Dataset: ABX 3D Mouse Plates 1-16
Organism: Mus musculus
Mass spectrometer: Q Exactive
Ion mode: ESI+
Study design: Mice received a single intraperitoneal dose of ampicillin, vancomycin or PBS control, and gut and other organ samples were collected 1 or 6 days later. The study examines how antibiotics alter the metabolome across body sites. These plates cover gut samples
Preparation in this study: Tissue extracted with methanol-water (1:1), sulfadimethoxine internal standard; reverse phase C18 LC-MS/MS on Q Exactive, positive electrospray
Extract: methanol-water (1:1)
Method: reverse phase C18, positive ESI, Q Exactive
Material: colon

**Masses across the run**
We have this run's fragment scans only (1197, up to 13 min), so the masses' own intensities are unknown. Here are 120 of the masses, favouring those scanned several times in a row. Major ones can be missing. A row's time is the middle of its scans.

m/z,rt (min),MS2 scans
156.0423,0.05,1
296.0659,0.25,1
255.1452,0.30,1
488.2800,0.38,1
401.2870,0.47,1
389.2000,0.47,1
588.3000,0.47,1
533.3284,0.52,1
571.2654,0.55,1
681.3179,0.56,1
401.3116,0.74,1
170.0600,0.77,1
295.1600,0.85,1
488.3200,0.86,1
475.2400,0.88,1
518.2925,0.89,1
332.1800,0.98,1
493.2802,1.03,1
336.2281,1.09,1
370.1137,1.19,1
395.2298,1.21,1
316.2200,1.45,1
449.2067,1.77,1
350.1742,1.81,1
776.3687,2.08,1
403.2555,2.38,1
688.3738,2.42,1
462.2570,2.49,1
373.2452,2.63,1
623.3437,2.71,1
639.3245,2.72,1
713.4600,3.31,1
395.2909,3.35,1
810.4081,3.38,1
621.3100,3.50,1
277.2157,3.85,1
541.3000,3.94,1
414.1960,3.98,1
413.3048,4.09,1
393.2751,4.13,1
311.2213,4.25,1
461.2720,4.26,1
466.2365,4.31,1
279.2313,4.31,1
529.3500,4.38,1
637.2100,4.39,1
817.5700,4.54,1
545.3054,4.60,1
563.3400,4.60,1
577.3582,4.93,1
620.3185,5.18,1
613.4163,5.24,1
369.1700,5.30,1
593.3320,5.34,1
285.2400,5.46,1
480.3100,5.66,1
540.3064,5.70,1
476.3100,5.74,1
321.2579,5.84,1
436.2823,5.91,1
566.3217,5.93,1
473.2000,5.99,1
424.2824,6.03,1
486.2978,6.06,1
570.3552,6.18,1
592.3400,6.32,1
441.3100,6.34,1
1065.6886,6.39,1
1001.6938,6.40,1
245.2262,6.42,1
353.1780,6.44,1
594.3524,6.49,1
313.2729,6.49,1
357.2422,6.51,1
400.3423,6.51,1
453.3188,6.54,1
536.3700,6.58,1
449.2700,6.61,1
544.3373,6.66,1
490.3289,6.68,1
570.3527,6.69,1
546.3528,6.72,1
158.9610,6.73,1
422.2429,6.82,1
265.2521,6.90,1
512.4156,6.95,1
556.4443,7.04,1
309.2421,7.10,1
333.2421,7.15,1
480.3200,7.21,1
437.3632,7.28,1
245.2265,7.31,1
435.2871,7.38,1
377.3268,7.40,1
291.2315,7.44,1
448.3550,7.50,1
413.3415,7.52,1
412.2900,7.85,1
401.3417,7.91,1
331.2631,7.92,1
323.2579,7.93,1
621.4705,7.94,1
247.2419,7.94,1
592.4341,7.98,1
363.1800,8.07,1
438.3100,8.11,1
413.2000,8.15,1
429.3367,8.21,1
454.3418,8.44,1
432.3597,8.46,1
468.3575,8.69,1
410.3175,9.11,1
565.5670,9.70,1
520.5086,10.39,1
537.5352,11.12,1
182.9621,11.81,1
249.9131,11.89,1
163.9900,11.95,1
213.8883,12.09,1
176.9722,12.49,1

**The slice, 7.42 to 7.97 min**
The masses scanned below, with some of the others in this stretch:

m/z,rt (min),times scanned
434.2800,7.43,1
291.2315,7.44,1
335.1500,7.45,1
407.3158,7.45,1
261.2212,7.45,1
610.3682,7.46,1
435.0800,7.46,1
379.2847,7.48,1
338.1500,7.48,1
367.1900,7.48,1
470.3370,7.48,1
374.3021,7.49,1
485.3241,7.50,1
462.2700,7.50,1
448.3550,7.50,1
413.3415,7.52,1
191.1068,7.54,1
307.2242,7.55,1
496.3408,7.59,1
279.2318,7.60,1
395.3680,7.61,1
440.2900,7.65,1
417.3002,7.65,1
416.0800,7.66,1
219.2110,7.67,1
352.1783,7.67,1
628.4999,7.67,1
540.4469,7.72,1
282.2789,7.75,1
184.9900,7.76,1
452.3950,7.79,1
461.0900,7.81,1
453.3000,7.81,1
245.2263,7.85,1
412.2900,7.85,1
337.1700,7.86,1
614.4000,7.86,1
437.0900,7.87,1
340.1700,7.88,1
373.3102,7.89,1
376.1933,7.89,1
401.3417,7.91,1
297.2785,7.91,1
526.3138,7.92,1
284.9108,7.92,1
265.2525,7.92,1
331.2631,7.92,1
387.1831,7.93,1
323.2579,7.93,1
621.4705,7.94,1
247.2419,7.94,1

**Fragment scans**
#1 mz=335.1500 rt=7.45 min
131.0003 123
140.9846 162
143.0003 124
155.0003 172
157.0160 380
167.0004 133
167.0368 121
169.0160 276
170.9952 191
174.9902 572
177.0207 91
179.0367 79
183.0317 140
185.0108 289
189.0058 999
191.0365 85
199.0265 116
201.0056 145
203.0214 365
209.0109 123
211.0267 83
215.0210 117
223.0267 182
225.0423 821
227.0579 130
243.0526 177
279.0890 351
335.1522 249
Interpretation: Reads as nickel adduct ion (NiC16H27N3O+).

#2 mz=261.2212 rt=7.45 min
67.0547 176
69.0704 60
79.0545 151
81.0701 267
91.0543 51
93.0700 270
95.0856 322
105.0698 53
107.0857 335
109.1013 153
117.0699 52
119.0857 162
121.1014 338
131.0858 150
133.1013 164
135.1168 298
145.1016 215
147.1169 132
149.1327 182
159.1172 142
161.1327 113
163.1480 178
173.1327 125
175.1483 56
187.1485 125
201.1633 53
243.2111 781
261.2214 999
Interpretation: Tentatively the lipid FA 18:3 (C18H30O2, [M+H-H2O]+).
Peak assignments: 67.0547: C5H7+ (loss of C13H22O); 69.0704: C5H9+ (loss of C13H20O); 79.0545: C6H7+ (loss of C12H22O); 81.0701: C6H9+ (loss of C12H20O); 91.0543: C7H7+ (loss of C11H22O); 93.0700: C7H9+ (loss of C11H20O); 95.0856: C7H11+ (loss of C11H18O); 105.0698: C8H9+ (loss of C10H20O); 107.0857: C8H11+ (loss of C10H18O); 109.1013: C8H13+ (loss of C10H16O); 117.0699: C9H9+ (loss of C9H20O); 119.0857: C9H11+ (loss of C9H18O); 121.1014: C9H13+ (loss of C9H16O); 131.0858: C10H11+ (loss of C8H18O); 133.1013: C10H13+ (loss of C8H16O); 135.1168: C10H15+ (loss of C8H14O); 145.1016: C11H13+ (loss of C7H16O); 147.1169: C11H15+ (loss of C7H14O); 149.1327: C11H17+ (loss of C7H12O); 159.1172: C12H15+ (loss of C6H14O); 161.1327: C12H17+ (loss of C6H12O); 163.1480: C12H19+ (loss of C6H10O); 173.1327: C13H17+ (loss of C5H12O); 175.1483: C13H19+ (loss of C5H10O); 187.1485: C14H19+ (loss of C4H10O); 201.1633: C15H21+ (loss of C3H8O); 243.2111: C18H27+ (loss of H2O); 261.2214: C18H29O+ (precursor)

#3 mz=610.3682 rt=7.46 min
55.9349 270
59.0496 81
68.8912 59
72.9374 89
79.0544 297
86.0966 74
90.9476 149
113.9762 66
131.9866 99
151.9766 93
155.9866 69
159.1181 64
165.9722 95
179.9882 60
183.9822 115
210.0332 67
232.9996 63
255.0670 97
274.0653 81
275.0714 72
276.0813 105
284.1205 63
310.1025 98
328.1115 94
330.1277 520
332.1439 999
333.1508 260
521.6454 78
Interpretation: Small ions: 86.0966 C5H12N+, 79.0544 C6H7+, 59.0496 C3H7O+. No confident formula. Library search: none.

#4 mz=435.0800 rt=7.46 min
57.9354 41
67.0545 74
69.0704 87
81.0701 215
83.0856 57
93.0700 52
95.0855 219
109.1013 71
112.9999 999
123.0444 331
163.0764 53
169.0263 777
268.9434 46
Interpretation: Small ions: 123.0444 C7H7O2+, 109.1013 C8H13+, 95.0855 C7H11+, 93.0700 C7H9+, 83.0856 C6H11+, 81.0701 C6H9+, 69.0704 C5H9+, 67.0545 C5H7+. Ranked ion formulas (unconfirmed): C20H16N2NaO8+ 0.43. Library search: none.

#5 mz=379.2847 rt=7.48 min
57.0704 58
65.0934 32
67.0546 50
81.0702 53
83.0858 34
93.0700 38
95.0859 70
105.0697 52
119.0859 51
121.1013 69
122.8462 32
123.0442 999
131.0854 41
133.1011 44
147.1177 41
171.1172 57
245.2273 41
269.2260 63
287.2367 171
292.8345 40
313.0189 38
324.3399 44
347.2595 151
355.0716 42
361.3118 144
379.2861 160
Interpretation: Ion formula probably C23H39O4+.
Peak assignments: 57.0704: C4H9+; 67.0546: C5H7+; 81.0702: C6H9+; 95.0859: C7H11+; 105.0697: C8H9+; 119.0859: C9H11+; 121.1013: C9H13+; 123.0442: C7H7O2+; 131.0854: C10H11+; 133.1011: C10H13+; 147.1177: C11H15+; 171.1172: C13H15+; 245.2273: C18H29+ (loss of C5H10O4); 269.2260: C20H29+; 287.2367: C20H31O+ (loss of C3H8O3); 347.2595: C22H35O3+ (loss of CH4O); 379.2861: C23H39O4+ (precursor)

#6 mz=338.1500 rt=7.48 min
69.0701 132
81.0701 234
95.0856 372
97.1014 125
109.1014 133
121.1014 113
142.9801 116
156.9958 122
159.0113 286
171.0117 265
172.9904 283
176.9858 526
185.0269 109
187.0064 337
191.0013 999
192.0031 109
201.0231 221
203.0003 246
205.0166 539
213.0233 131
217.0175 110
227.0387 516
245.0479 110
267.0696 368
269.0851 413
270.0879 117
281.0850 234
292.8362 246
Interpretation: Small ions: 121.1014 C9H13+, 109.1014 C8H13+, 97.1014 C7H13+, 95.0856 C7H11+, 81.0701 C6H9+, 69.0701 C5H9+. No confident formula. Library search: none.

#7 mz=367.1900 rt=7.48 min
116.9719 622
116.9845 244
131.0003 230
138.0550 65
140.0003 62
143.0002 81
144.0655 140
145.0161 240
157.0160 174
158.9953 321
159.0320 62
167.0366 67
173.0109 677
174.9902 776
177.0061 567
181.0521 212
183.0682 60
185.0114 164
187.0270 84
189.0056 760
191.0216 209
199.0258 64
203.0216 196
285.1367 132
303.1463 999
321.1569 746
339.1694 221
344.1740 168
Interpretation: Small ions: 144.0655 C6H10NO3+, 138.0550 C7H8NO2+. No confident formula. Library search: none.

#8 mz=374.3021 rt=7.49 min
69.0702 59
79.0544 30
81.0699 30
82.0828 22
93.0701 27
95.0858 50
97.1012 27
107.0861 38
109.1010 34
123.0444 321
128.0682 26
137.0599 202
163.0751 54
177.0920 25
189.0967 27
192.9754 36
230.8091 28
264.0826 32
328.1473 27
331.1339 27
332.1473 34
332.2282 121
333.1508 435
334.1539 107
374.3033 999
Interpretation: Ion formula probably C22H41NNaO2+. This ion alone may not settle the call.

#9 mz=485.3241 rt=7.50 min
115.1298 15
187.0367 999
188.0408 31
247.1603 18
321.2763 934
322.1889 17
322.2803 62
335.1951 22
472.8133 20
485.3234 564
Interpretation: Ion formula probably C28H46NaO5+.
Peak assignments: 187.0367: C9H8NaO3+; 321.2763: C19H38NaO2+ (loss of C9H8O3); 485.3234: C28H46NaO5+ (precursor)

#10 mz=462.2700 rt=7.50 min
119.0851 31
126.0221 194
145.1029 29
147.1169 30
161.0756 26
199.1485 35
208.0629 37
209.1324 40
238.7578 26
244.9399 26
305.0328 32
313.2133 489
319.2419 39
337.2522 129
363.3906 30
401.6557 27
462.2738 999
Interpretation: Small ions: 147.1169 C11H15+, 119.0851 C9H11+. No confident formula. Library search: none.

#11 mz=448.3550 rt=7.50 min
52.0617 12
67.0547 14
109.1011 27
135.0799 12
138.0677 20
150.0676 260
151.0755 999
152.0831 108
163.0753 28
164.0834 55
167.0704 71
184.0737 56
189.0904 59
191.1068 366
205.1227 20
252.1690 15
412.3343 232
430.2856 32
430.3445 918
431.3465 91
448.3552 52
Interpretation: Losses from the precursor: H2O to 430.3445, 2 H2O to 412.3343. Ranked ion formulas (unconfirmed): C24H51NO4P+ 0.40; C26H46N3O3+ 0.13. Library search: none.

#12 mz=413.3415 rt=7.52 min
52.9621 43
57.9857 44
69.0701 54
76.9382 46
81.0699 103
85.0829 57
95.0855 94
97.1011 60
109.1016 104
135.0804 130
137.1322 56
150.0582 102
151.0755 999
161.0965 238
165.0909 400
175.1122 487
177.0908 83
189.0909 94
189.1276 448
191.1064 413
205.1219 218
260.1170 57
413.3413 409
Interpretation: Tentatively CC(C)=CCCC(C)CCCC(C)=CCCC1(C)CCc2cc(O)c(C)c(C)c2O1 or a related isomer (C28H44O2, [M+H]+).
Chance of each structure for C28H44O2 [M+H]+: CC(C)=CCCC(C)CCCC(C)=CCCC1(C)CCc2cc(O)c(C)c(C)c2O1, p=0.36; CC(=CCCC1(C)CCc2c(C)c(O)cc(C)c2O1)CCC=C(C)CCCC(C)C, p=0.21; C=CC(C(C)CCC=C(C)CCCC(C)C)C1(C)CCc2c(C)c(O)cc(C)c2O1, p=0.05; none of these, p=0.38
Peak assignments: 69.0701: C5H9+; 81.0699: C6H9+; 95.0855: C7H11+; 97.1011: C7H13+; 109.1016: C8H13+; 135.0804: C9H11O+; 137.1322: C10H17+; 151.0755: C9H11O2+; 161.0965: C11H13O+; 165.0909: C10H13O2+; 175.1122: C12H15O+; 177.0908: C11H13O2+; 189.0909: C12H13O2+; 189.1276: C13H17O+; 191.1064: C12H15O2+; 205.1219: C13H17O2+; 413.3413: C28H45O2+ (precursor)

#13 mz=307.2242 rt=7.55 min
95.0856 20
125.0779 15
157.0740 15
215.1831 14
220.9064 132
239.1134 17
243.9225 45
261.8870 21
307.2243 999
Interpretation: Ion formula probably C17H32NaO3+. This ion alone may not settle the call.

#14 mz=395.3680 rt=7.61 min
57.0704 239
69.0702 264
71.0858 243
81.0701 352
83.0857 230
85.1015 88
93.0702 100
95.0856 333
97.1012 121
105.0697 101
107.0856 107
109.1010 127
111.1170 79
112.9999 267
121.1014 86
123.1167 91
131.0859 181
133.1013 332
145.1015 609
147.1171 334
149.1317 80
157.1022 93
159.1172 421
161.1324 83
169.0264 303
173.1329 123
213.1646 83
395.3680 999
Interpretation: Ion C29H47+, likely [M+H-2H2O]+ of C29H50O2; structure open.
Peak assignments: 57.0704: C4H9+; 69.0702: C5H9+; 71.0858: C5H11+; 81.0701: C6H9+; 83.0857: C6H11+; 85.1015: C6H13+; 93.0702: C7H9+; 95.0856: C7H11+; 97.1012: C7H13+; 105.0697: C8H9+; 107.0856: C8H11+; 109.1010: C8H13+; 111.1170: C8H15+; 121.1014: C9H13+; 123.1167: C9H15+; 131.0859: C10H11+; 133.1013: C10H13+; 145.1015: C11H13+; 147.1171: C11H15+; 149.1317: C11H17+; 157.1022: C12H13+; 159.1172: C12H15+; 161.1324: C12H17+; 173.1329: C13H17+; 213.1646: C16H21+ (loss of C13H26); 395.3680: C29H47+ (precursor)

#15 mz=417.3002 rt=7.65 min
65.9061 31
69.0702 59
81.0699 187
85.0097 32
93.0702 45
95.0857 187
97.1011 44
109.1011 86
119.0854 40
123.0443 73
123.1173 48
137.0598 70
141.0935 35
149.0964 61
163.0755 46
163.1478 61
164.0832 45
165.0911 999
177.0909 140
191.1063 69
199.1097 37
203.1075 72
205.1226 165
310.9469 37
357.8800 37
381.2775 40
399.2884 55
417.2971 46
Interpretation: Ion formula C26H41O4+; adduct and structure open.
Peak assignments: 69.0702: C5H9+; 81.0699: C6H9+; 93.0702: C7H9+; 95.0857: C7H11+; 97.1011: C7H13+; 109.1011: C8H13+; 123.0443: C7H7O2+; 123.1173: C9H15+; 137.0598: C8H9O2+; 149.0964: C10H13O+; 163.0755: C10H11O2+; 163.1478: C12H19+; 165.0911: C10H13O2+; 177.0909: C11H13O2+; 191.1063: C12H15O2+; 203.1075: C13H15O2+; 205.1226: C13H17O2+; 399.2884: C26H39O3+ (loss of H2O); 417.2971: C26H41O4+ (precursor)

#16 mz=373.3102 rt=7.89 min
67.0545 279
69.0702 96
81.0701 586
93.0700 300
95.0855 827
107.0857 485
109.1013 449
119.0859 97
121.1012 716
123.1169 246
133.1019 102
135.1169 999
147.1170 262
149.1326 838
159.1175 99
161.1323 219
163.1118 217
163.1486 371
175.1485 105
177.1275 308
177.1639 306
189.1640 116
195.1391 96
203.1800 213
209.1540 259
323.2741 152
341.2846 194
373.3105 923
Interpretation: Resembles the [M+H-H2O]+ spectrum of Lithocholic acid (CC(CCC(=O)O)C1CCC2C3CCC4CC(O)CCC4(C)C3CCC12C, m/z 359.2945); the precursor differs by +CH2. That gives C25H41O2+. Reads as one more CH2 (methylated form or homolog). The link is tentative.
Peak assignments: 67.0545: C5H7+; 69.0702: C5H9+; 81.0701: C6H9+; 93.0700: C7H9+; 95.0855: C7H11+; 107.0857: C8H11+; 109.1013: C8H13+; 119.0859: C9H11+; 121.1012: C9H13+; 123.1169: C9H15+; 133.1019: C10H13+; 135.1169: C10H15+; 147.1170: C11H15+; 149.1326: C11H17+; 159.1175: C12H15+; 161.1323: C12H17+; 163.1118: C11H15O+; 163.1486: C12H19+; 175.1485: C13H19+ (loss of C12H22O2); 177.1275: C12H17O+ (loss of C13H24O); 177.1639: C13H21+ (loss of C12H20O2); 189.1640: C14H21+ (loss of C11H20O2); 195.1391: C12H19O2+ (loss of C13H22); 203.1800: C15H23+ (loss of C10H18O2); 209.1540: C13H21O2+ (loss of C12H20); 323.2741: C24H35+; 373.3105: C25H41O2+ (precursor)

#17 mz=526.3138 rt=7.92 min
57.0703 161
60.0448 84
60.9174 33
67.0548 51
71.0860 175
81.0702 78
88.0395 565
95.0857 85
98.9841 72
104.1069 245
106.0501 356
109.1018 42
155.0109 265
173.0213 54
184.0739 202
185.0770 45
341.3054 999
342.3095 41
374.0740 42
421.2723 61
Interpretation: Tentatively the lipid LPS 18:0 (C24H48NO9P, [M+H]+).
Peak assignments: 57.0703: C4H9+; 60.0448: C2H6NO+; 67.0548: C5H7+; 71.0860: C5H11+; 81.0702: C6H9+; 88.0395: C3H6NO2+; 95.0857: C7H11+; 98.9841: H4O4P+; 104.1069: C5H14NO+; 106.0501: C3H8NO3+; 109.1018: C8H13+; 155.0109: C3H8O5P+; 173.0213: C3H10O6P+; 184.0739: C5H15NO4P+; 341.3054: C21H41O3+ (loss of C3H8NO6P); 421.2723: C21H42O6P+ (loss of C3H7NO3)

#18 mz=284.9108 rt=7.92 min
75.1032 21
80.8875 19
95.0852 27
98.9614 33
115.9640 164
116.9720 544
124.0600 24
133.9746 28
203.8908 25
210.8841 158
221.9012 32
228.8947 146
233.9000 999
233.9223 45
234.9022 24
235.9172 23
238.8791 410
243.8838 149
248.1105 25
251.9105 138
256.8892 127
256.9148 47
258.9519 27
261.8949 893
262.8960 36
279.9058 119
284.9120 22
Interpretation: Likely inorganic or metal-containing ion.

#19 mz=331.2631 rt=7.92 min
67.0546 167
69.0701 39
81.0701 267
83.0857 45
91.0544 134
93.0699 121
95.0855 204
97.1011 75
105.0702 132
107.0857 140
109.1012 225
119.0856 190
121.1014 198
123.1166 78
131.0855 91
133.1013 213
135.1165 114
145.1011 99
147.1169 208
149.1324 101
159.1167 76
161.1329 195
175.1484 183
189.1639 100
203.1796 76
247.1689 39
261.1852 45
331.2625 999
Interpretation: Tentatively the lipid FA 22:4;O (C22H36O3, [M+H-H2O]+).
Peak assignments: 67.0546: C5H7+; 69.0701: C5H9+; 81.0701: C6H9+; 83.0857: C6H11+; 91.0544: C7H7+; 93.0699: C7H9+; 95.0855: C7H11+; 97.1011: C7H13+; 105.0702: C8H9+; 107.0857: C8H11+; 109.1012: C8H13+; 119.0856: C9H11+; 121.1014: C9H13+; 123.1166: C9H15+; 131.0855: C10H11+; 133.1013: C10H13+ (loss of C12H22O2); 135.1165: C10H15+ (loss of C12H20O2); 145.1011: C11H13+ (loss of C11H22O2); 147.1169: C11H15+ (loss of C11H20O2); 149.1324: C11H17+ (loss of C11H18O2); 159.1167: C12H15+ (loss of C10H20O2); 161.1329: C12H17+ (loss of C10H18O2); 175.1484: C13H19+ (loss of C9H16O2); 189.1639: C14H21+ (loss of C8H14O2); 203.1796: C15H23+ (loss of C7H12O2); 247.1689: C16H23O2+ (loss of C6H12); 261.1852: C17H25O2+ (loss of C5H10); 331.2625: C22H35O2+ (precursor)

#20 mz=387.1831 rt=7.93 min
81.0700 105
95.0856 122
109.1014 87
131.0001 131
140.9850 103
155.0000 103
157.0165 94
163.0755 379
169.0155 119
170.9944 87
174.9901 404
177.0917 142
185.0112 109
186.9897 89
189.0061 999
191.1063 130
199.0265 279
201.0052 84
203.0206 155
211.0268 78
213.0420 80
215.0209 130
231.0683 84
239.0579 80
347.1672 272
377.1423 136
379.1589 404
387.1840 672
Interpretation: Small ions: 109.1014 C8H13+, 95.0856 C7H11+, 81.0700 C6H9+. No confident formula. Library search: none.

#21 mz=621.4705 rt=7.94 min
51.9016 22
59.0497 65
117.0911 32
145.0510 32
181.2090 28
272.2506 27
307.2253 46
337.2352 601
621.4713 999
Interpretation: Ion formula probably C35H66NaO7+.
Peak assignments: 59.0497: C3H7O+; 117.0911: C6H13O2+; 307.2253: C17H32NaO3+; 337.2352: C18H34NaO4+; 621.4713: C35H66NaO7+ (precursor)

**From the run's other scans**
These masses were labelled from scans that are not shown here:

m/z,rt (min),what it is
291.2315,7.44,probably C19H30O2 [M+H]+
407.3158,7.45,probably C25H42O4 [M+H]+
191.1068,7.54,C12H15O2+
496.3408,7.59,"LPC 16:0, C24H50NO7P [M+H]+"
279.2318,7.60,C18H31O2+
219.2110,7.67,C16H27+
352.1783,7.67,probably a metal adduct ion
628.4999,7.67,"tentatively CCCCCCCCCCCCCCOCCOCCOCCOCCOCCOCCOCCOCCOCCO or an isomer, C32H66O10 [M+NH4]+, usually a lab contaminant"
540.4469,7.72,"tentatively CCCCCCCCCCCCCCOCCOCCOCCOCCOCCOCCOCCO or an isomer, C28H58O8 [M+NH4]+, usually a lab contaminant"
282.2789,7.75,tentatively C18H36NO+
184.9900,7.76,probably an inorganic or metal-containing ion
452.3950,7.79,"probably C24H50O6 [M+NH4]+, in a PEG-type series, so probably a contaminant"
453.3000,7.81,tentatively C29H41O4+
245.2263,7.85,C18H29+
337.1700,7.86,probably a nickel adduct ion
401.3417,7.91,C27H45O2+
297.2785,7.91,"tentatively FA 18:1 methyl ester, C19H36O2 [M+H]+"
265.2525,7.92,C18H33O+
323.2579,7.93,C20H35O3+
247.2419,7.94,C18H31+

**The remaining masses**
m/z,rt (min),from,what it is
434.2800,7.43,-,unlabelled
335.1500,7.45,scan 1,probably a nickel adduct ion
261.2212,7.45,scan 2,"tentatively FA 18:3, C18H30O2 [M+H-H2O]+"
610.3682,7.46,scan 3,unlabelled
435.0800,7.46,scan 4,unlabelled
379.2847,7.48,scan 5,tentatively C23H39O4+
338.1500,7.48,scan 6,unlabelled
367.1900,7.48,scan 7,unlabelled
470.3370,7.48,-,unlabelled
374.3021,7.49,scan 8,tentatively C22H41NNaO2+
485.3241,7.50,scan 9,tentatively C28H46NaO5+
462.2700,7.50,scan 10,unlabelled
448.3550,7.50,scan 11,unlabelled
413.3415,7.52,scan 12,"tentatively CC(C)=CCCC(C)CCCC(C)=CCCC1(C)CCc2cc(O)c(C)c(C)c2O1 or an isomer, C28H44O2 [M+H]+"
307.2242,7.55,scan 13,tentatively C17H32NaO3+
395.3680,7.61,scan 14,probably C29H50O2 [M+H-2H2O]+
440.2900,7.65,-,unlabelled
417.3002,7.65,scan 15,C26H41O4+
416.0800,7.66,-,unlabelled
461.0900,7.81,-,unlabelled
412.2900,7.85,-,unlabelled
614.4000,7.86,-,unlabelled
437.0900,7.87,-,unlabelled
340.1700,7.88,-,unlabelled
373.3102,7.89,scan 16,C25H41O2+
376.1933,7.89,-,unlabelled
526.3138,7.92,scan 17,"tentatively LPS 18:0, C24H48NO9P [M+H]+"
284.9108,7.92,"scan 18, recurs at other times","probably an inorganic or metal-containing ion (perhaps background, or a peak's tail)"
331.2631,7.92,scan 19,"tentatively FA 22:4;O, C22H36O3 [M+H-H2O]+"
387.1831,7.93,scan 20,unlabelled
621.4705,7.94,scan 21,tentatively C35H66NaO7+